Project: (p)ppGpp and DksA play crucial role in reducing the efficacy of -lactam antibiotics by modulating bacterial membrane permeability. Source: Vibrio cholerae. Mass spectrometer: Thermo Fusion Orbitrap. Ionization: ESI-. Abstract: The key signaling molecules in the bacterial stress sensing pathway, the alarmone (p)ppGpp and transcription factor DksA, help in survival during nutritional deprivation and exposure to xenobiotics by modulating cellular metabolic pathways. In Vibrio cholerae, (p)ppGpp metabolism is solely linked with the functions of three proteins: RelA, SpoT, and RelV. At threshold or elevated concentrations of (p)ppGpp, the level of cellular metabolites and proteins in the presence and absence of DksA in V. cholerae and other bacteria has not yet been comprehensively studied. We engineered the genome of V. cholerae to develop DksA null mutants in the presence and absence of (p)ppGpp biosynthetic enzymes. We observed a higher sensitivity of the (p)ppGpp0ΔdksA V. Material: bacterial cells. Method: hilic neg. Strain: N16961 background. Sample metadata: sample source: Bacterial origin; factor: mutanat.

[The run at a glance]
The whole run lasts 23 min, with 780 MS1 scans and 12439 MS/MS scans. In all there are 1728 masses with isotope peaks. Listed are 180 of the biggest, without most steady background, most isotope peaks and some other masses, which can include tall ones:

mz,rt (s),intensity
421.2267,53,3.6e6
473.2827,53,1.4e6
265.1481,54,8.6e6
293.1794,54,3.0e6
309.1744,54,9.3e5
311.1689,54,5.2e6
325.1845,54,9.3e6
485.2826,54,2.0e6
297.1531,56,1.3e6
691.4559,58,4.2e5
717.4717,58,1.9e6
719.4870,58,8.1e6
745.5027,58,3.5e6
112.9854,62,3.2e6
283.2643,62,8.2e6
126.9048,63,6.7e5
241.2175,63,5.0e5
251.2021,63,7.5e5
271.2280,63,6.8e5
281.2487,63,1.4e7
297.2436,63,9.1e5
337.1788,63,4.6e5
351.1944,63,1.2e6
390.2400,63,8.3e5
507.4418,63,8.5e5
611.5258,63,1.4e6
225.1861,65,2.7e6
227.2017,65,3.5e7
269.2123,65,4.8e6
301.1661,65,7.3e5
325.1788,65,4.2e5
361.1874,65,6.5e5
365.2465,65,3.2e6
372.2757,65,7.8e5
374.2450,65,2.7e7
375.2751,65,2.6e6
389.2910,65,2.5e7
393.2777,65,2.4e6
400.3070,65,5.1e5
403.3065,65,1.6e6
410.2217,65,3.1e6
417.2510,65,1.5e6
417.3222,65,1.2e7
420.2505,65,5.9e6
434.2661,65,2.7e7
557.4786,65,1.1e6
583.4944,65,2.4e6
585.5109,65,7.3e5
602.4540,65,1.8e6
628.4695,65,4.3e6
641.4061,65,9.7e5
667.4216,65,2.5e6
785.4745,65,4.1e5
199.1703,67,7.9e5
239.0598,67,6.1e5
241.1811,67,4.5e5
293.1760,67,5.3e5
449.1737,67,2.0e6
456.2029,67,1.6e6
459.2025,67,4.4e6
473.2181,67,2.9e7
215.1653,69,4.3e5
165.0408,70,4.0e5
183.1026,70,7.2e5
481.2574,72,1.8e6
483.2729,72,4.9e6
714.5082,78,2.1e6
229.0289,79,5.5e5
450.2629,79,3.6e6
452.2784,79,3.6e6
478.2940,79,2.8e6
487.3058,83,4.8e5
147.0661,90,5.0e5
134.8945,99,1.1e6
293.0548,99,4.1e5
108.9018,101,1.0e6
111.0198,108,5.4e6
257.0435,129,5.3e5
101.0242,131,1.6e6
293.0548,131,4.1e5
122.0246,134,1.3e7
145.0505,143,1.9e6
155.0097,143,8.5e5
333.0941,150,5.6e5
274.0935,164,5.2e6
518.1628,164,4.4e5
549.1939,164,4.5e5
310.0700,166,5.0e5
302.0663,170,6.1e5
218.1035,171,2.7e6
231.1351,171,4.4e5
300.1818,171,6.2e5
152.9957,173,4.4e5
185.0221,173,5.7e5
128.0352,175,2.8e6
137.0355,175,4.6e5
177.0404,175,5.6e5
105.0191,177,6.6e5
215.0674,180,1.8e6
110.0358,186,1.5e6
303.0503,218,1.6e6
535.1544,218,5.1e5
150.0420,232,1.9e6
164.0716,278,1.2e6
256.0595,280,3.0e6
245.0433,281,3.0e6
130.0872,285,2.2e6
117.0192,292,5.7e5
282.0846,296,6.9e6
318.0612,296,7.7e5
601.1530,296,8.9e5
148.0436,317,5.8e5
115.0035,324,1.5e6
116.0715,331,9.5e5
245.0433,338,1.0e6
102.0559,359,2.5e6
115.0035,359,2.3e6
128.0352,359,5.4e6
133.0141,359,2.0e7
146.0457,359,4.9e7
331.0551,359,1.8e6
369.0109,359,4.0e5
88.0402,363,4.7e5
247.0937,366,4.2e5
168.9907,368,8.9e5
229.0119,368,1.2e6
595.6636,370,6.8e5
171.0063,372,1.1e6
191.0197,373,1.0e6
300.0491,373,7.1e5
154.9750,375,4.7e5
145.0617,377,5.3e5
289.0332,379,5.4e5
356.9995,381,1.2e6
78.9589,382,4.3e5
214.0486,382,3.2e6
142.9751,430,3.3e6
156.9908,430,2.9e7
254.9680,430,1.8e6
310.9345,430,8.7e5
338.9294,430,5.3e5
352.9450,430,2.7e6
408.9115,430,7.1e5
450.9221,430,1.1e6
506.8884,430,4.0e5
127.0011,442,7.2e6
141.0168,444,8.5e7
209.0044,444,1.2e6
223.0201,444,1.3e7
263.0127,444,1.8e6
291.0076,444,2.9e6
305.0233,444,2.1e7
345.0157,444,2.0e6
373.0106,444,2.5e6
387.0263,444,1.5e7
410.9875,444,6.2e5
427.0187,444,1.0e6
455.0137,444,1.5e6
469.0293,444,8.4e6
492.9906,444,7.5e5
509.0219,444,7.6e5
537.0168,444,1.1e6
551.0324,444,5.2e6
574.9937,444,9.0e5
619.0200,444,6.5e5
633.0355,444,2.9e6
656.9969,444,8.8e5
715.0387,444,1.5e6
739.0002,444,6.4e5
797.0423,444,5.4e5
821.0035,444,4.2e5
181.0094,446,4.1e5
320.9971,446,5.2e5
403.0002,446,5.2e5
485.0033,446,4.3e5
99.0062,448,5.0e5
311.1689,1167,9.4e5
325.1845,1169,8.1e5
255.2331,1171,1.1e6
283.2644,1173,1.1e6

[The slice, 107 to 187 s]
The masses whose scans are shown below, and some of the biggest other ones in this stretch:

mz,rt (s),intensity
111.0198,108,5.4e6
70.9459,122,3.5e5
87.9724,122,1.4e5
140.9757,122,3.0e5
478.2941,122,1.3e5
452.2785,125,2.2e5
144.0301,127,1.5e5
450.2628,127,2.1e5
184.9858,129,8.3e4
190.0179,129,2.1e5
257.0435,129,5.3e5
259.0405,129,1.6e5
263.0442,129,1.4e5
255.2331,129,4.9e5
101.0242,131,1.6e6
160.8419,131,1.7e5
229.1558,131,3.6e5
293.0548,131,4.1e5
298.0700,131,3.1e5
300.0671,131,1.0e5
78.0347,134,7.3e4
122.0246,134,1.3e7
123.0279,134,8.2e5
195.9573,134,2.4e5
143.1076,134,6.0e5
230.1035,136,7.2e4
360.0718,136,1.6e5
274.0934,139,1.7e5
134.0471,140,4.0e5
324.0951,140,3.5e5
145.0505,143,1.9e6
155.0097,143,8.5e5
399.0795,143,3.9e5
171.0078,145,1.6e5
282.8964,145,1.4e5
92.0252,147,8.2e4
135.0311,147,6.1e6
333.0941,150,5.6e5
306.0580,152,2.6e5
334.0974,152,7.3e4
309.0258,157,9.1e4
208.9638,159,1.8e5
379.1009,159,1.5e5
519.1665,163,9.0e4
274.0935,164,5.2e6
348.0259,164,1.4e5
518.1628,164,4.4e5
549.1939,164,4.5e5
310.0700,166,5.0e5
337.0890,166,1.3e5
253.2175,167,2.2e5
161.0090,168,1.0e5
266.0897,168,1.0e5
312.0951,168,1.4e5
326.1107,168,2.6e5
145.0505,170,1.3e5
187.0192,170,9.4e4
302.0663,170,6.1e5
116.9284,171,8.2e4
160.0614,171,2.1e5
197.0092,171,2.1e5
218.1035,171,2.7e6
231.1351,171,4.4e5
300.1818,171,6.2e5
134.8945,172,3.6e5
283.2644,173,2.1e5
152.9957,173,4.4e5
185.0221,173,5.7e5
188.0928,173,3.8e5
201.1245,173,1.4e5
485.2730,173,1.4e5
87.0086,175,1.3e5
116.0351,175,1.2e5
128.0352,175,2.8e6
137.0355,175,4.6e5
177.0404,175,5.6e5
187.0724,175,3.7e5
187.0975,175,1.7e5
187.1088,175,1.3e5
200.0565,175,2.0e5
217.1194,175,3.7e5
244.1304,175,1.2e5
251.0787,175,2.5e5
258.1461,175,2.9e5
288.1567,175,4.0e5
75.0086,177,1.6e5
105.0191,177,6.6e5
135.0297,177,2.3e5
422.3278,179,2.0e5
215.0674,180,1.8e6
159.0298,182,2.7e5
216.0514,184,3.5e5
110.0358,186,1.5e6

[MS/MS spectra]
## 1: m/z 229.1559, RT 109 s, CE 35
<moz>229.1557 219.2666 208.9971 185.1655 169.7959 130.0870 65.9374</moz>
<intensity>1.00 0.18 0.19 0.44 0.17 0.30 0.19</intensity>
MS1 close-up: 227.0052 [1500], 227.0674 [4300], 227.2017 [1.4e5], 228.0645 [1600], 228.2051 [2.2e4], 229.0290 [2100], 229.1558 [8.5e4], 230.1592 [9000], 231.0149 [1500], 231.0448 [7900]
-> Tentative composition C11H21N2O3-. (p = 0.65).
Chance of each structure for C11H22N2O3 [M-H]-: 0.26 Valylleucine, CC(C)CC(NC(=O)C(N)C(C)C)C(=O)O; 0.17 2-(5-aminopentanoylamino)-4-methylpentanoic acid, CC(C)CC(NC(=O)CCCCN)C(=O)O; 0.57 none of these
Peaks: 229.1557 = precursor; 185.1655 = C10H21N2O- (CO2 lost); 130.0870 = C6H12NO2- (C5H9NO lost)

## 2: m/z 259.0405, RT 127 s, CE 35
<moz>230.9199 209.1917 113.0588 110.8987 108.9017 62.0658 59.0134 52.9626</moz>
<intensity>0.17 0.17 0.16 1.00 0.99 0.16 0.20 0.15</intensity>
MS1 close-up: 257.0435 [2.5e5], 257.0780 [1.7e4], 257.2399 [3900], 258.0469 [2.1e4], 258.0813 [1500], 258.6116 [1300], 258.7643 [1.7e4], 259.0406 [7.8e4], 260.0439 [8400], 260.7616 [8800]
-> Reads as inorganic or metal-containing ion. A better scan would help confirm this. (p = 0.78)

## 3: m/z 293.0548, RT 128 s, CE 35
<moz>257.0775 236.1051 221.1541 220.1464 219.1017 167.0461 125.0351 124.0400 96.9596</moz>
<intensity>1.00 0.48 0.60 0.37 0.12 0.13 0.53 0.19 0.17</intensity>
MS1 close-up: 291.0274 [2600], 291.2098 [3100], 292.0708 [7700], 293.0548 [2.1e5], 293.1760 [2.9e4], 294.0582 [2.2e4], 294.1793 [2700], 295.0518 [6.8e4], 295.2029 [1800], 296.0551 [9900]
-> Tentatively 5-Methyluridine, Cc1cn(C2OC(CO)C(O)C2O)c(=O)[nH]c1=O or a related isomer (C10H14N2O6, [M+Cl]-). (p = 0.60).
Chance of each structure for C10H14N2O6 [M+Cl]-: 0.45 5-Methyluridine, Cc1cn(C2OC(CO)C(O)C2O)c(=O)[nH]c1=O; 0.05 3-Methyluridine, Cn1c(=O)ccn(C2OC(CO)C(O)C2O)c1=O; 0.04 Cc1cc(=O)[nH]c(=O)n1C1OC(CO)C(O)C1O; 0.03 Cc1cn(C2OC(CO)C(O)C2O)c(=O)c[n+]1[O-]; 0.43 none of these
Peaks: 257.0775 = C10H13N2O6- (HCl lost); 167.0461 = C7H7N2O3-; 125.0351 = C5H5N2O2-; 124.0400 = C6H6NO2-

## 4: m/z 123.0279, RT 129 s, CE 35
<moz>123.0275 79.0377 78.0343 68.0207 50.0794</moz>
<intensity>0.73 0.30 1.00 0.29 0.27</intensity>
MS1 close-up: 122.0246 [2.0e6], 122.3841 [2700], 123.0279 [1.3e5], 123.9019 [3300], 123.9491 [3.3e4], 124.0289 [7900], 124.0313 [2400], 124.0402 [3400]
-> Tentative composition C6H4NO2-. What was isolated is the M+1 isotope of that ion. (p = 0.69)

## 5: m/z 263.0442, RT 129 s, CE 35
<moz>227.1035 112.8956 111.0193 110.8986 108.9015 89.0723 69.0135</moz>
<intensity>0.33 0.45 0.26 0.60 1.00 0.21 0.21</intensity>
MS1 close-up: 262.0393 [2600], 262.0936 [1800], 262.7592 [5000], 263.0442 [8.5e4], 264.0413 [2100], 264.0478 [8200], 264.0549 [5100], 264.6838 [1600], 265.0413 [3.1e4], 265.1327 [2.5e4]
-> Reads as inorganic or metal-containing ion. (p = 0.80)

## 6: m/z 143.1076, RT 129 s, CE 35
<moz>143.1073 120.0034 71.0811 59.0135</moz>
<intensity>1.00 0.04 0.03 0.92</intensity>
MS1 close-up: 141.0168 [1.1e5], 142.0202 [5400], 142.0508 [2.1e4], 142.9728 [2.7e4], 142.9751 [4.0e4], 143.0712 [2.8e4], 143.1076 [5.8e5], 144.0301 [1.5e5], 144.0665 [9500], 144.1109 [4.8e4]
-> Likely formula C8H16O2 ([M-H]-, ion C8H15O2-). (p = 0.75).
Chance of each structure for C8H16O2 [M-H]-: 0.25 Hexyl acetate, CCCCCCOC(C)=O; 0.75 none of these
Peaks: 143.1073 = precursor; 59.0135 = C2H3O2- (C6H12 lost)

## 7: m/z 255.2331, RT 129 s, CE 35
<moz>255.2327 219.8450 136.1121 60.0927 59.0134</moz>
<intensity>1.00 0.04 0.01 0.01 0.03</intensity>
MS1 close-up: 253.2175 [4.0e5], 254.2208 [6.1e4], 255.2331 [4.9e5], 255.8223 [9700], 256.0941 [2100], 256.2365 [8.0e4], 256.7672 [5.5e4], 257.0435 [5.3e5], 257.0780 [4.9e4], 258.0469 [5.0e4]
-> Tentative composition C16H31O2-. May be an in-source fragment.

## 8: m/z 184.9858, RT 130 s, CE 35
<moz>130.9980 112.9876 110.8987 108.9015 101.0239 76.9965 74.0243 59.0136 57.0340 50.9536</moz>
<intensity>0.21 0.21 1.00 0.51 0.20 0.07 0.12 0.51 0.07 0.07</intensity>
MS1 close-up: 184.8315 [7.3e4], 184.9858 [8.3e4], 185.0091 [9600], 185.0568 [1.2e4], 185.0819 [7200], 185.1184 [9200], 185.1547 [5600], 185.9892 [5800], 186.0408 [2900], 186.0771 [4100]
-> Reads as inorganic or metal-containing ion. (p = 0.80) The spectrum may be mixed.

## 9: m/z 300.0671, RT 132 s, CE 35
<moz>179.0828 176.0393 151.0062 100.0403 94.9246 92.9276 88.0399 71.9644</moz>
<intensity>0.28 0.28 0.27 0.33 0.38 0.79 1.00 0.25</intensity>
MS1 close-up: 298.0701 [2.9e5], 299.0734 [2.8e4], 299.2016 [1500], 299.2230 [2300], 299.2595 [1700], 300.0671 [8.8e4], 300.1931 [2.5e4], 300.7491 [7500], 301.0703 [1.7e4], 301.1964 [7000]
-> No confident formula. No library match.

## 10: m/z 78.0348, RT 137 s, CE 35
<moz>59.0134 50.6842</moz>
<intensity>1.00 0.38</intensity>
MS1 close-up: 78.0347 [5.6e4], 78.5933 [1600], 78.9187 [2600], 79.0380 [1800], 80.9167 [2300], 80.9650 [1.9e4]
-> The ion is C5H4N-. May be an in-source fragment. Some main peaks are unassigned, so the spectrum may be mixed.

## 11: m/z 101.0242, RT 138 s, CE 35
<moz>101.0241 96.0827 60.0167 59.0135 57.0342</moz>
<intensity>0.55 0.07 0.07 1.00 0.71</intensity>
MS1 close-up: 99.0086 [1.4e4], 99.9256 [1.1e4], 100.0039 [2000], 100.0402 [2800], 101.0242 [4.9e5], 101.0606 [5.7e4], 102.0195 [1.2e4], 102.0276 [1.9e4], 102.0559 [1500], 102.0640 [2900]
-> The ion is C4H5O3-. (p = 1.00).
Peaks: 101.0241 = precursor; 59.0135 = C2H3O2- (C2H2O lost); 57.0342 = C3H5O- (CO2 lost)

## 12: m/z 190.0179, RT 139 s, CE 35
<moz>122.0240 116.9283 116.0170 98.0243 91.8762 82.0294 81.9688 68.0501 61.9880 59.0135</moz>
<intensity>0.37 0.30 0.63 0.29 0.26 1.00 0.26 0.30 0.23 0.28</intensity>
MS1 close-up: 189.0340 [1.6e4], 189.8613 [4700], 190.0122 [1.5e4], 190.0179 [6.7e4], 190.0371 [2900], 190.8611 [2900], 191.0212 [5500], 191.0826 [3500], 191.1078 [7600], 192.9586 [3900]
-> Tentative composition C6H8NO4S-. (p = 0.57).
Peaks: 122.0240 = C6H4NO2-; 116.0170 = C4H6NOS- (C2H2O3 lost); 98.0243 = C4H4NO2- (C2H4O2S lost); 82.0294 = C4H4NO-; 68.0501 = C4H6N-; 59.0135 = C2H3O2-

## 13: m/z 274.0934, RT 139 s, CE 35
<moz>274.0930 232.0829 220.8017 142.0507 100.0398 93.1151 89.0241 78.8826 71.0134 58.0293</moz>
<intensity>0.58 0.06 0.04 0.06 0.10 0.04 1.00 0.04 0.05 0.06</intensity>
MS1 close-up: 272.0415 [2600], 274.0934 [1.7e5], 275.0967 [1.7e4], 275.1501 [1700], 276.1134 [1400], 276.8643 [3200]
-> Likely formula C11H17NO7 ([M-H]-, ion C11H16NO7-). (p = 0.95).
Chance of each structure for C11H17NO7 [M-H]-: 0.43 CC(O)=NC1C2OCC(O2)C(O)C1OC(C)C(=O)O; 0.06 CC(=O)NC1C2COC(O2)C(O)C1OC(C)C(=O)O; 0.51 none of these
Peaks: 274.0930 = precursor; 142.0507 = C6H8NO3-; 100.0398 = C4H6NO2-; 89.0241 = C3H5O3-; 71.0134 = C3H3O2-; 58.0293 = C2H4NO-

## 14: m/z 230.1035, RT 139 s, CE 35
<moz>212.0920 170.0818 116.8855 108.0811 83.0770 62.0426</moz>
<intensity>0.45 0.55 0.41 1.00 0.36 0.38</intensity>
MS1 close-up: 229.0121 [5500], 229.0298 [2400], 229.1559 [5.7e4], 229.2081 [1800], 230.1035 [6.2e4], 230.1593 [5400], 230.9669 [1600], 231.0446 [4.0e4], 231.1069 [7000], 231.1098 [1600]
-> Tentative composition C10H16NO5-. (p = 0.88).
Peaks: 212.0920 = C10H14NO4- (H2O lost); 170.0818 = C8H12NO3- (C2H4O2 lost); 108.0811 = C7H10N-

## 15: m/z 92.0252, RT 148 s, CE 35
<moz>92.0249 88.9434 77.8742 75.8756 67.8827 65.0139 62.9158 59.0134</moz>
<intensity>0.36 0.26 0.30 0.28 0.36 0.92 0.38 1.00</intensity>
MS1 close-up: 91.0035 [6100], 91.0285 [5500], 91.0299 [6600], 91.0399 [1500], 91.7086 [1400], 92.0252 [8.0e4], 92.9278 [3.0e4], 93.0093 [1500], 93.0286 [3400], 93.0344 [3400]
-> The ion is C4H2N3-. May be an in-source fragment. Some main peaks are unassigned, so the spectrum may be mixed.

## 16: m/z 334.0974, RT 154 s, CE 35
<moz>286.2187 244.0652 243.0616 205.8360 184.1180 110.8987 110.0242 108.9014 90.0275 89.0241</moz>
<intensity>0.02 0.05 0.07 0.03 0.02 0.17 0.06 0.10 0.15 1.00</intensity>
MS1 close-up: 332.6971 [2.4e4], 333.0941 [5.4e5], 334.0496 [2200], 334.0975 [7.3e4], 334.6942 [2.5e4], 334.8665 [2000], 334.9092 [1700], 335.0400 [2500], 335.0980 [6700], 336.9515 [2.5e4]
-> No confident formula. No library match.

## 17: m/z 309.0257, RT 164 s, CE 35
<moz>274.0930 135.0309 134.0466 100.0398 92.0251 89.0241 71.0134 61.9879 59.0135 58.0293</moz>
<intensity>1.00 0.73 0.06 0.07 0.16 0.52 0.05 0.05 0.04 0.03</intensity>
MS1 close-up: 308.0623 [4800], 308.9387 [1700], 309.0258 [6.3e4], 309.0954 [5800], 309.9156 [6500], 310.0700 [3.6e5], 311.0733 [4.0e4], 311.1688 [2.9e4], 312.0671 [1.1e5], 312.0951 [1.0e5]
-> No confident formula. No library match.

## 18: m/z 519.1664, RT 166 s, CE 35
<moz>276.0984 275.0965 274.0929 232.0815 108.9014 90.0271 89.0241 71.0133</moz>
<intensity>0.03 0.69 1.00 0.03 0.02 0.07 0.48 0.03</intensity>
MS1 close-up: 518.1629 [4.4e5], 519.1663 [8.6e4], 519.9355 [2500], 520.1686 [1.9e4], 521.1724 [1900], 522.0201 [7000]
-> No confident formula. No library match.

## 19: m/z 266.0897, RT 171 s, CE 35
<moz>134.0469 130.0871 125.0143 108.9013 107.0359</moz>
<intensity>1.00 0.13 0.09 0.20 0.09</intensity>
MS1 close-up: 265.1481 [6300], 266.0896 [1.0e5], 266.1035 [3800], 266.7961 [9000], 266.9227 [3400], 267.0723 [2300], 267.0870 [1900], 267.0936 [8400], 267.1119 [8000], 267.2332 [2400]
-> Tentatively Adenosine, Nc1ncnc2c1ncn2C1OC(CO)C(O)C1O or a related isomer (C10H13N5O4, [M-H]-). (p = 0.64).
Chance of each structure for C10H13N5O4 [M-H]-: 0.26 Adenosine, Nc1ncnc2c1ncn2C1OC(CO)C(O)C1O; 0.04 2-(hydroxymethyl)-5-(2-imino-1H-purin-9-yl)oxolane-3,4-diol, N=c1nc2c(c[nH]1)ncn2C1OC(CO)C(O)C1O; 0.03 2-(6-aminopurin-9-yl)oxane-3,4,5-triol, Nc1ncnc2c1ncn2C1OCC(O)C(O)C1O; 0.67 none of these
Peaks: 134.0469 = C5H4N5-; 107.0359 = C4H3N4-

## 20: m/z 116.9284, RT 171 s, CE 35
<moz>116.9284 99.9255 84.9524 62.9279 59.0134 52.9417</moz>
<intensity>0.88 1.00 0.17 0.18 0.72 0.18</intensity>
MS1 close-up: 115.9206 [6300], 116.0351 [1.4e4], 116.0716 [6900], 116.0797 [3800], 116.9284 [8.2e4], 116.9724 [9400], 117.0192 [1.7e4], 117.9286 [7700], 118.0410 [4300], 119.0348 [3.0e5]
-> Reads as inorganic or metal-containing ion. (p = 0.65)

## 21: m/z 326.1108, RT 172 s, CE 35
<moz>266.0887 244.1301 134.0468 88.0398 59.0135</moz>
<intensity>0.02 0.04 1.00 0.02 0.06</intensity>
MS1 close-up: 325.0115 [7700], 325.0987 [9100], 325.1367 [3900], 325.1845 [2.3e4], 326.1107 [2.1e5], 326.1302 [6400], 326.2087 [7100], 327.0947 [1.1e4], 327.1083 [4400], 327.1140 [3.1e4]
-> [M+CH3COO]- of C10H13N5O4, probably Adenosine, Nc1ncnc2c1ncn2C1OC(CO)C(O)C1O. (p = 0.72).
Chance of each structure for C10H13N5O4 [M+CH3COO]-: 0.72 Adenosine, Nc1ncnc2c1ncn2C1OC(CO)C(O)C1O; 0.28 none of these
Peaks: 134.0468 = C5H4N5- deprotonated adenine; 59.0135 = C2H3O2-

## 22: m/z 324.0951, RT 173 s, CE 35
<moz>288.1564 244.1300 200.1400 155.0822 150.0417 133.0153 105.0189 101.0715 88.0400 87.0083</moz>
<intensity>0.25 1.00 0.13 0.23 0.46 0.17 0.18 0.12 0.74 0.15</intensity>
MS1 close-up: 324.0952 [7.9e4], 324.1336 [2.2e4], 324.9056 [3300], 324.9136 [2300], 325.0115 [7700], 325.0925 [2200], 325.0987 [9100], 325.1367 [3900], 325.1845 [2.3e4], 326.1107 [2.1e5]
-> Likely formula C12H15N5O6 ([M-H]-, ion C12H14N5O6-). (p = 0.97). Class: Purine nucleosides.
Peaks: 155.0822 = C7H11N2O2-; 150.0417 = C5H4N5O-; 105.0189 = C3H5O4-; 101.0715 = C4H9N2O-; 88.0400 = C3H6NO2-; 87.0083 = C3H3O3-

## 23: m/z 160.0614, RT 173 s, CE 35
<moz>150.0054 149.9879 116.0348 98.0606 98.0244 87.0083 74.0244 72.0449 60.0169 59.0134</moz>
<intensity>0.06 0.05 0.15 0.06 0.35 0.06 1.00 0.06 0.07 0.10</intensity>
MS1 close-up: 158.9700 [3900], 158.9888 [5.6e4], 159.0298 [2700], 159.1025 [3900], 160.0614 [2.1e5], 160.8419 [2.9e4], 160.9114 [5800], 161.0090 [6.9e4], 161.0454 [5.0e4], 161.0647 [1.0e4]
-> [M-H]- of C6H11NO4, probably N-acetyl-threonine, CC(=O)NC(C(=O)O)C(C)O. (p = 0.72). Class: Carboxylic acids and derivatives.
Chance of each structure for C6H11NO4 [M-H]-: 0.72 N-acetyl-threonine, CC(=O)NC(C(=O)O)C(C)O; 0.28 none of these
Peaks: 116.0348 = C4H6NO3- (C2H4O lost); 98.0606 = C5H8NO- (CH2O3 lost); 98.0244 = C4H4NO2- (C2H6O2 lost); 87.0083 = C3H3O3- (C3H7NO lost); 74.0244 = C2H4NO2- glycinate; 72.0449 = C3H6NO- (C3H4O3 lost); 59.0134 = C2H3O2- acetate or sugar cross-ring ion

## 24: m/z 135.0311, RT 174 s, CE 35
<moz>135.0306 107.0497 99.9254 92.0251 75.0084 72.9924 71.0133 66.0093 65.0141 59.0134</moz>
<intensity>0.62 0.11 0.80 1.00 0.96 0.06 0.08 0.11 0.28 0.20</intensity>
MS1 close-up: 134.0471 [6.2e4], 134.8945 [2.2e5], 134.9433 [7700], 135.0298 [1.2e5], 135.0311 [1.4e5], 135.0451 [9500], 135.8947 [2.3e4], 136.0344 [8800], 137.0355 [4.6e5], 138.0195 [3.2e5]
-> The ion is C5H3N4O-. A better scan would help confirm this. The spectrum may be mixed.

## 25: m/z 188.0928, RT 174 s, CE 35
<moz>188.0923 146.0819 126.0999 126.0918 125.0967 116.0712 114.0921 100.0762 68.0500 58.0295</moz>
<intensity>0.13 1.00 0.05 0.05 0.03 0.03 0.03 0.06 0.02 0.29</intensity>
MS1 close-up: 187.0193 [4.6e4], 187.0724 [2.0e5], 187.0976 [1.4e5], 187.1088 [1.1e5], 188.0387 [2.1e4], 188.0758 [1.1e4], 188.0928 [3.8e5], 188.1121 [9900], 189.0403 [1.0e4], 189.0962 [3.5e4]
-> Likely formula C8H15NO4 ([M-H]-, ion C8H14NO4-). (p = 0.99). Class: Carboxylic acids and derivatives.
Peaks: 188.0923 = precursor; 146.0819 = C6H12NO3- (C2H2O lost); 126.0918 = C7H12NO- (CH2O3 lost); 100.0762 = C5H10NO- (C3H4O3 lost); 58.0295 = C2H4NO-

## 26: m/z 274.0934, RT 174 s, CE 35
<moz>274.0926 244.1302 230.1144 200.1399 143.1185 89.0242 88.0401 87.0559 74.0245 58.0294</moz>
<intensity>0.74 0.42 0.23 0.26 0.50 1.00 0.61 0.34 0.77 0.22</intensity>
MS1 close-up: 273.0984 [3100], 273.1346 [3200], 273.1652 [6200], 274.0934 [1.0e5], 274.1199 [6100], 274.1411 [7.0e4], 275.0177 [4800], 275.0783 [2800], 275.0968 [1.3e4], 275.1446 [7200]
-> Likely formula C11H17NO7 ([M-H]-, ion C11H16NO7-).

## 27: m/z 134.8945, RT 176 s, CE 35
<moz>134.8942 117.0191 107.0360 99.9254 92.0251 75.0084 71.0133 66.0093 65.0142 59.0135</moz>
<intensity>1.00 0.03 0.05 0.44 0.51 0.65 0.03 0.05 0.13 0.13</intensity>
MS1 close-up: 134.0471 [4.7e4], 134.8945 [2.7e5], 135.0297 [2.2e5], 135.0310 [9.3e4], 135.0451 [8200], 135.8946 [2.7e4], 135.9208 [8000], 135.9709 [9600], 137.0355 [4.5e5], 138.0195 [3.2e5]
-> No confident formula. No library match. The spectrum may be mixed.

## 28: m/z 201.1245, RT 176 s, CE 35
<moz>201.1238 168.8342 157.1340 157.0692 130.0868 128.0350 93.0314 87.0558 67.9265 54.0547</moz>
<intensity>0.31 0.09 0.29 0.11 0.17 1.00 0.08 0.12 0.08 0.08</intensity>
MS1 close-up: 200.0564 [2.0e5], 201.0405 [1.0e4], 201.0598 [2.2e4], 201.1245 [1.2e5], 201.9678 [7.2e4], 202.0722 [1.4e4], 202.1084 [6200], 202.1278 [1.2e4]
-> Likely formula C9H18N2O3 ([M-H]-, ion C9H17N2O3-). (p = 0.90). Class: Carboxylic acids and derivatives.
Peaks: 201.1238 = precursor; 157.1340 = C8H17N2O- (CO2 lost); 130.0868 = C6H12NO2- (C3H5NO lost); 128.0350 = C5H6NO3- (C4H11N lost); 87.0558 = C3H7N2O-

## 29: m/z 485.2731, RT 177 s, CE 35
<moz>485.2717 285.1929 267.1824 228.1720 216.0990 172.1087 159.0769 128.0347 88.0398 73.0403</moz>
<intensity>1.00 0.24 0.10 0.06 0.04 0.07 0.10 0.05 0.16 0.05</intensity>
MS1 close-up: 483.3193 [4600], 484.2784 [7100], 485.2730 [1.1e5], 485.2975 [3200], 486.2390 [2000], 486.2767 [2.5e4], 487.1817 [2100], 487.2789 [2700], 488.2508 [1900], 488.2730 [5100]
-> Likely formula C21H38N6O7 ([M-H]-, ion C21H37N6O7-). (p = 0.91).
Peaks: 485.2717 = precursor; 285.1929 = C13H25N4O3-; 267.1824 = C13H23N4O2-; 216.0990 = C8H14N3O4-; 172.1087 = C7H14N3O2-; 159.0769 = C6H11N2O3-; 128.0347 = C5H6NO3-; 88.0398 = C3H6NO2-; 73.0403 = C2H5N2O-

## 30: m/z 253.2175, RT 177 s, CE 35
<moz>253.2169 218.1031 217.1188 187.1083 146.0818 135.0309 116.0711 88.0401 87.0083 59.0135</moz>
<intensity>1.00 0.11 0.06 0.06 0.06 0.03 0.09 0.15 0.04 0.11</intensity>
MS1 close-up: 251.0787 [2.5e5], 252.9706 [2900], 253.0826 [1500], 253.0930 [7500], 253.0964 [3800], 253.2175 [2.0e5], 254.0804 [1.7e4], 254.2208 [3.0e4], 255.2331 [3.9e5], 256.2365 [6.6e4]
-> Tentative composition C16H29O2-.

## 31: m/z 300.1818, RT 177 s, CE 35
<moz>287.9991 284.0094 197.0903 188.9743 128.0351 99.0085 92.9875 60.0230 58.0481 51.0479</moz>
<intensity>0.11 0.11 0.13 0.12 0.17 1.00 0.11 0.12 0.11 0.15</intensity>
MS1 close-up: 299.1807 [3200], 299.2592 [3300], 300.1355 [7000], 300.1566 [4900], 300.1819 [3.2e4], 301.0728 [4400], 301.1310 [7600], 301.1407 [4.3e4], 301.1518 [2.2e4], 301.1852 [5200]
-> Tentative composition C15H26NO5-. (p = 0.82).
Peaks: 128.0351 = C5H6NO3-; 99.0085 = C4H3O3-

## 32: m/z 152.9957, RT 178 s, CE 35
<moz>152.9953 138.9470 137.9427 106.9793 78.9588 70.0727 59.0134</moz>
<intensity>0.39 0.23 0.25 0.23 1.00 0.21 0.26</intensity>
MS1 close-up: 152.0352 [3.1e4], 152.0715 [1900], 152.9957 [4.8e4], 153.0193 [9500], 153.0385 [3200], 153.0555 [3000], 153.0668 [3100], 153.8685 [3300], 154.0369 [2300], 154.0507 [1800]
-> Tentative composition C3H6O5P-. (p = 0.65).
Peaks: 152.9953 = precursor; 78.9588 = O3P- (C3H6O2 lost); 59.0134 = C2H3O2- (CH3O3P lost)

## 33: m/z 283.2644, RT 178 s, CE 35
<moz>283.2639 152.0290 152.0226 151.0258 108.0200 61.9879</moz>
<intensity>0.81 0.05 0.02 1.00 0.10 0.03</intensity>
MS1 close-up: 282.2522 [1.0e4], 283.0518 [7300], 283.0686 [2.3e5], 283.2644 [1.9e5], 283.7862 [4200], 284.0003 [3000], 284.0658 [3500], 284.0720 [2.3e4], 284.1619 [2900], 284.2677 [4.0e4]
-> Tentative composition C18H35O2-. Some main peaks are unassigned, so the spectrum may be mixed. The spectrum may be mixed.

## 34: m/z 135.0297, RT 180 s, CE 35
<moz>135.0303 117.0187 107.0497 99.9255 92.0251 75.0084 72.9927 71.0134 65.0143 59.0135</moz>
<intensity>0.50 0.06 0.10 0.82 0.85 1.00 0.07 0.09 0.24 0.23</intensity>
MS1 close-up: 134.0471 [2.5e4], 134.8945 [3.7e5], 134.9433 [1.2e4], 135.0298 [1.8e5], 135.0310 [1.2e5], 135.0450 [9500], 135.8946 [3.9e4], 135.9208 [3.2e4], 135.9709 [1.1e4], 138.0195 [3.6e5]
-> Tentative composition C4H7O5-. The spectrum may be mixed.

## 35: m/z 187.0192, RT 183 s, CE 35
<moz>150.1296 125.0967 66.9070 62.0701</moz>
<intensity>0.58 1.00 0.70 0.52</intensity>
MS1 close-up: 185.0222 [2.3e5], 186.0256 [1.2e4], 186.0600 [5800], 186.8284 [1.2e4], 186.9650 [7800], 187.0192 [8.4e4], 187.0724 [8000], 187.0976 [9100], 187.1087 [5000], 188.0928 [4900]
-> Tentative composition C4H10O6P-. What was isolated is the M+2 isotope of that ion.

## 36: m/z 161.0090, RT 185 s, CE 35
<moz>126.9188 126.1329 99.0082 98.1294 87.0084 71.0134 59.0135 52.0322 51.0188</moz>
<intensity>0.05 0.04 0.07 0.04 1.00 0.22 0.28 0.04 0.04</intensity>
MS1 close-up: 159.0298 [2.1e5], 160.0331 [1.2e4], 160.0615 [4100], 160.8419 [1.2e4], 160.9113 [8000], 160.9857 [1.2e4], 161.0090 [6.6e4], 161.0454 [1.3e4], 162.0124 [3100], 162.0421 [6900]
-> The ion is C5H5O6-. (p = 1.00).
Peaks: 99.0082 = C4H3O3- (CH2O3 lost); 87.0084 = C3H3O3- (C2H2O3 lost); 71.0134 = C3H3O2- (C2H2O4 lost); 59.0135 = C2H3O2-

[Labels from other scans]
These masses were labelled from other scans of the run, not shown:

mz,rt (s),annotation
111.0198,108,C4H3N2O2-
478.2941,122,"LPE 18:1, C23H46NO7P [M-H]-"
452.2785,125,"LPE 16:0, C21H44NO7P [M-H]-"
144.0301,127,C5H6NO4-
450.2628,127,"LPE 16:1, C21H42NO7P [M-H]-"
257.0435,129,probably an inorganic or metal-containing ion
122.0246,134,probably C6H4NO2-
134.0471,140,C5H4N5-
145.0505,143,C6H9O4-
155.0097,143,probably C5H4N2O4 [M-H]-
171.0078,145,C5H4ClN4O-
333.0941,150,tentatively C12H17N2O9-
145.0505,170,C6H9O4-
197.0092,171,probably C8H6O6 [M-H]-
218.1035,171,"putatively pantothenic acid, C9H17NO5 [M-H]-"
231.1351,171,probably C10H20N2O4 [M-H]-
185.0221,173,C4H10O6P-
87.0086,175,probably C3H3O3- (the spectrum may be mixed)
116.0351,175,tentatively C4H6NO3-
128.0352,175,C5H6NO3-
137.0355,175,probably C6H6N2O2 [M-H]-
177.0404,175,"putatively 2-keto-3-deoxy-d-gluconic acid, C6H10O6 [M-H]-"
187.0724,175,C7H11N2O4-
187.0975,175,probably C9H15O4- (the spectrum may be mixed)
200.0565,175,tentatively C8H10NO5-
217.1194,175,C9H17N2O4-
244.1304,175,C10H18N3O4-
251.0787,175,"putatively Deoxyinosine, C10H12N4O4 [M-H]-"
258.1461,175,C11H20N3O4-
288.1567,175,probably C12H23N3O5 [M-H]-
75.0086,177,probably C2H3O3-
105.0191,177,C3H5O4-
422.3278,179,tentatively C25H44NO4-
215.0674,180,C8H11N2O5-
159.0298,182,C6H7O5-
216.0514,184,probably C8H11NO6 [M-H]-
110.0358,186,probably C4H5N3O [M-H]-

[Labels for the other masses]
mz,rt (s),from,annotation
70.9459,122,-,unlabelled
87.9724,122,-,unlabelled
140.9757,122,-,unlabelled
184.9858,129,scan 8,probably an inorganic or metal-containing ion
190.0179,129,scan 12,tentatively C6H8NO4S-
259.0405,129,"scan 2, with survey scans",probably an isotope peak of 257.0435
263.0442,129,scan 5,probably an inorganic or metal-containing ion
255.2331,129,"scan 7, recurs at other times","tentatively C16H31O2- (perhaps background, or a peak's tail)"
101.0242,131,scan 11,C4H5O3-
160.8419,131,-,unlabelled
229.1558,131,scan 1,tentatively C11H21N2O3-
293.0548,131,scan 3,"tentatively 5-Methyluridine or an isomer, C10H14N2O6 [M+Cl]-"
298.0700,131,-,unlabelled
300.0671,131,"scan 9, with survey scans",probably an isotope peak of 298.0700
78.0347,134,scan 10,probably C5H4N- (the spectrum may be mixed)
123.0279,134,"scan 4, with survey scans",probably an isotope peak of 122.0246
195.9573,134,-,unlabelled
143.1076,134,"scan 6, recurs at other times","probably C8H16O2 [M-H]- (perhaps background, or a peak's tail)"
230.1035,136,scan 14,tentatively C10H16NO5-
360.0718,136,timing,probably [M+Cl]- of the molecule that gives 324.0951 (C12H15N5O6)
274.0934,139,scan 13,probably C11H17NO7 [M-H]-
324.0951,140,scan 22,probably C12H15N5O6 [M-H]-
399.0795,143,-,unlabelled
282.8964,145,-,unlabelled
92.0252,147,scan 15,probably C4H2N3- (the spectrum may be mixed)
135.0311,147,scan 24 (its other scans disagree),probably C5H3N4O- (the spectrum may be mixed)
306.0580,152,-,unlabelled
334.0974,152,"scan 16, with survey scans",probably an isotope peak of 333.0941
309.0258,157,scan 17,unlabelled
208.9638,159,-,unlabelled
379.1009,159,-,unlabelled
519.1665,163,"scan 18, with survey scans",probably an isotope peak of 518.1628
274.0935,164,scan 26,probably C11H17NO7 [M-H]-
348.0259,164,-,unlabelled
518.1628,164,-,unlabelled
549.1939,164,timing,probably [2M-H]- of the molecule that gives 274.0935 (C11H17NO7)
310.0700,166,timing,probably [M+Cl]- of the molecule that gives 274.0935 (C11H17NO7)
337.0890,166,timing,probably [M+NO3]- of the molecule that gives 274.0935 (C11H17NO7)
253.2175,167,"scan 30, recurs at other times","tentatively C16H29O2- (perhaps background, or a peak's tail)"
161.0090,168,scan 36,C5H5O6-
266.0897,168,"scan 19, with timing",probably [M-H]- of the molecule that gives 326.1107 (likely Adenosine)
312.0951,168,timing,probably [M+HCOO]- of the molecule that gives 326.1107 (likely Adenosine)
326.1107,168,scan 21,"likely Adenosine, C10H13N5O4 [M+CH3COO]-"
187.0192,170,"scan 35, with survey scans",probably an isotope peak of 185.0221
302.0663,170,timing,probably [M+Cl]- of the molecule that gives 326.1107 (likely Adenosine)
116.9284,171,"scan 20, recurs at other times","probably an inorganic or metal-containing ion (perhaps background, or a peak's tail)"
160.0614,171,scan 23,"likely N-acetyl-threonine, C6H11NO4 [M-H]-"
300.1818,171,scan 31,tentatively C15H26NO5-
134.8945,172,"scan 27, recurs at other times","unlabelled (perhaps background, or a peak's tail)"
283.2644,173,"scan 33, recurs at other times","tentatively C18H35O2- (the spectrum may be mixed) (perhaps background, or a peak's tail)"
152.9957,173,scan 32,tentatively C3H6O5P-
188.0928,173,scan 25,probably C8H15NO4 [M-H]-
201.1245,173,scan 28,probably C9H18N2O3 [M-H]-
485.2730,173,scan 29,probably C21H38N6O7 [M-H]-
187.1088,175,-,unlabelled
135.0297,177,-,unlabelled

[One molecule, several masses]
- At 140 s, 2 masses probably come from one molecule, C12H15N5O6: 324.0951 [M-H]- and 360.0718 [M+Cl]-.
- At 164 s, 4 masses probably come from one molecule, C11H17NO7: 274.0935 [M-H]-, 310.0700 [M+Cl]-, 337.0890 [M+NO3]- and 549.1939 [2M-H]-.
- At 168 s, 4 masses probably come from one molecule, likely Adenosine (C10H13N5O4): 326.1107 [M+CH3COO]-, 266.0897 [M-H]-, 312.0951 [M+HCOO]- and 302.0663 [M+Cl]-.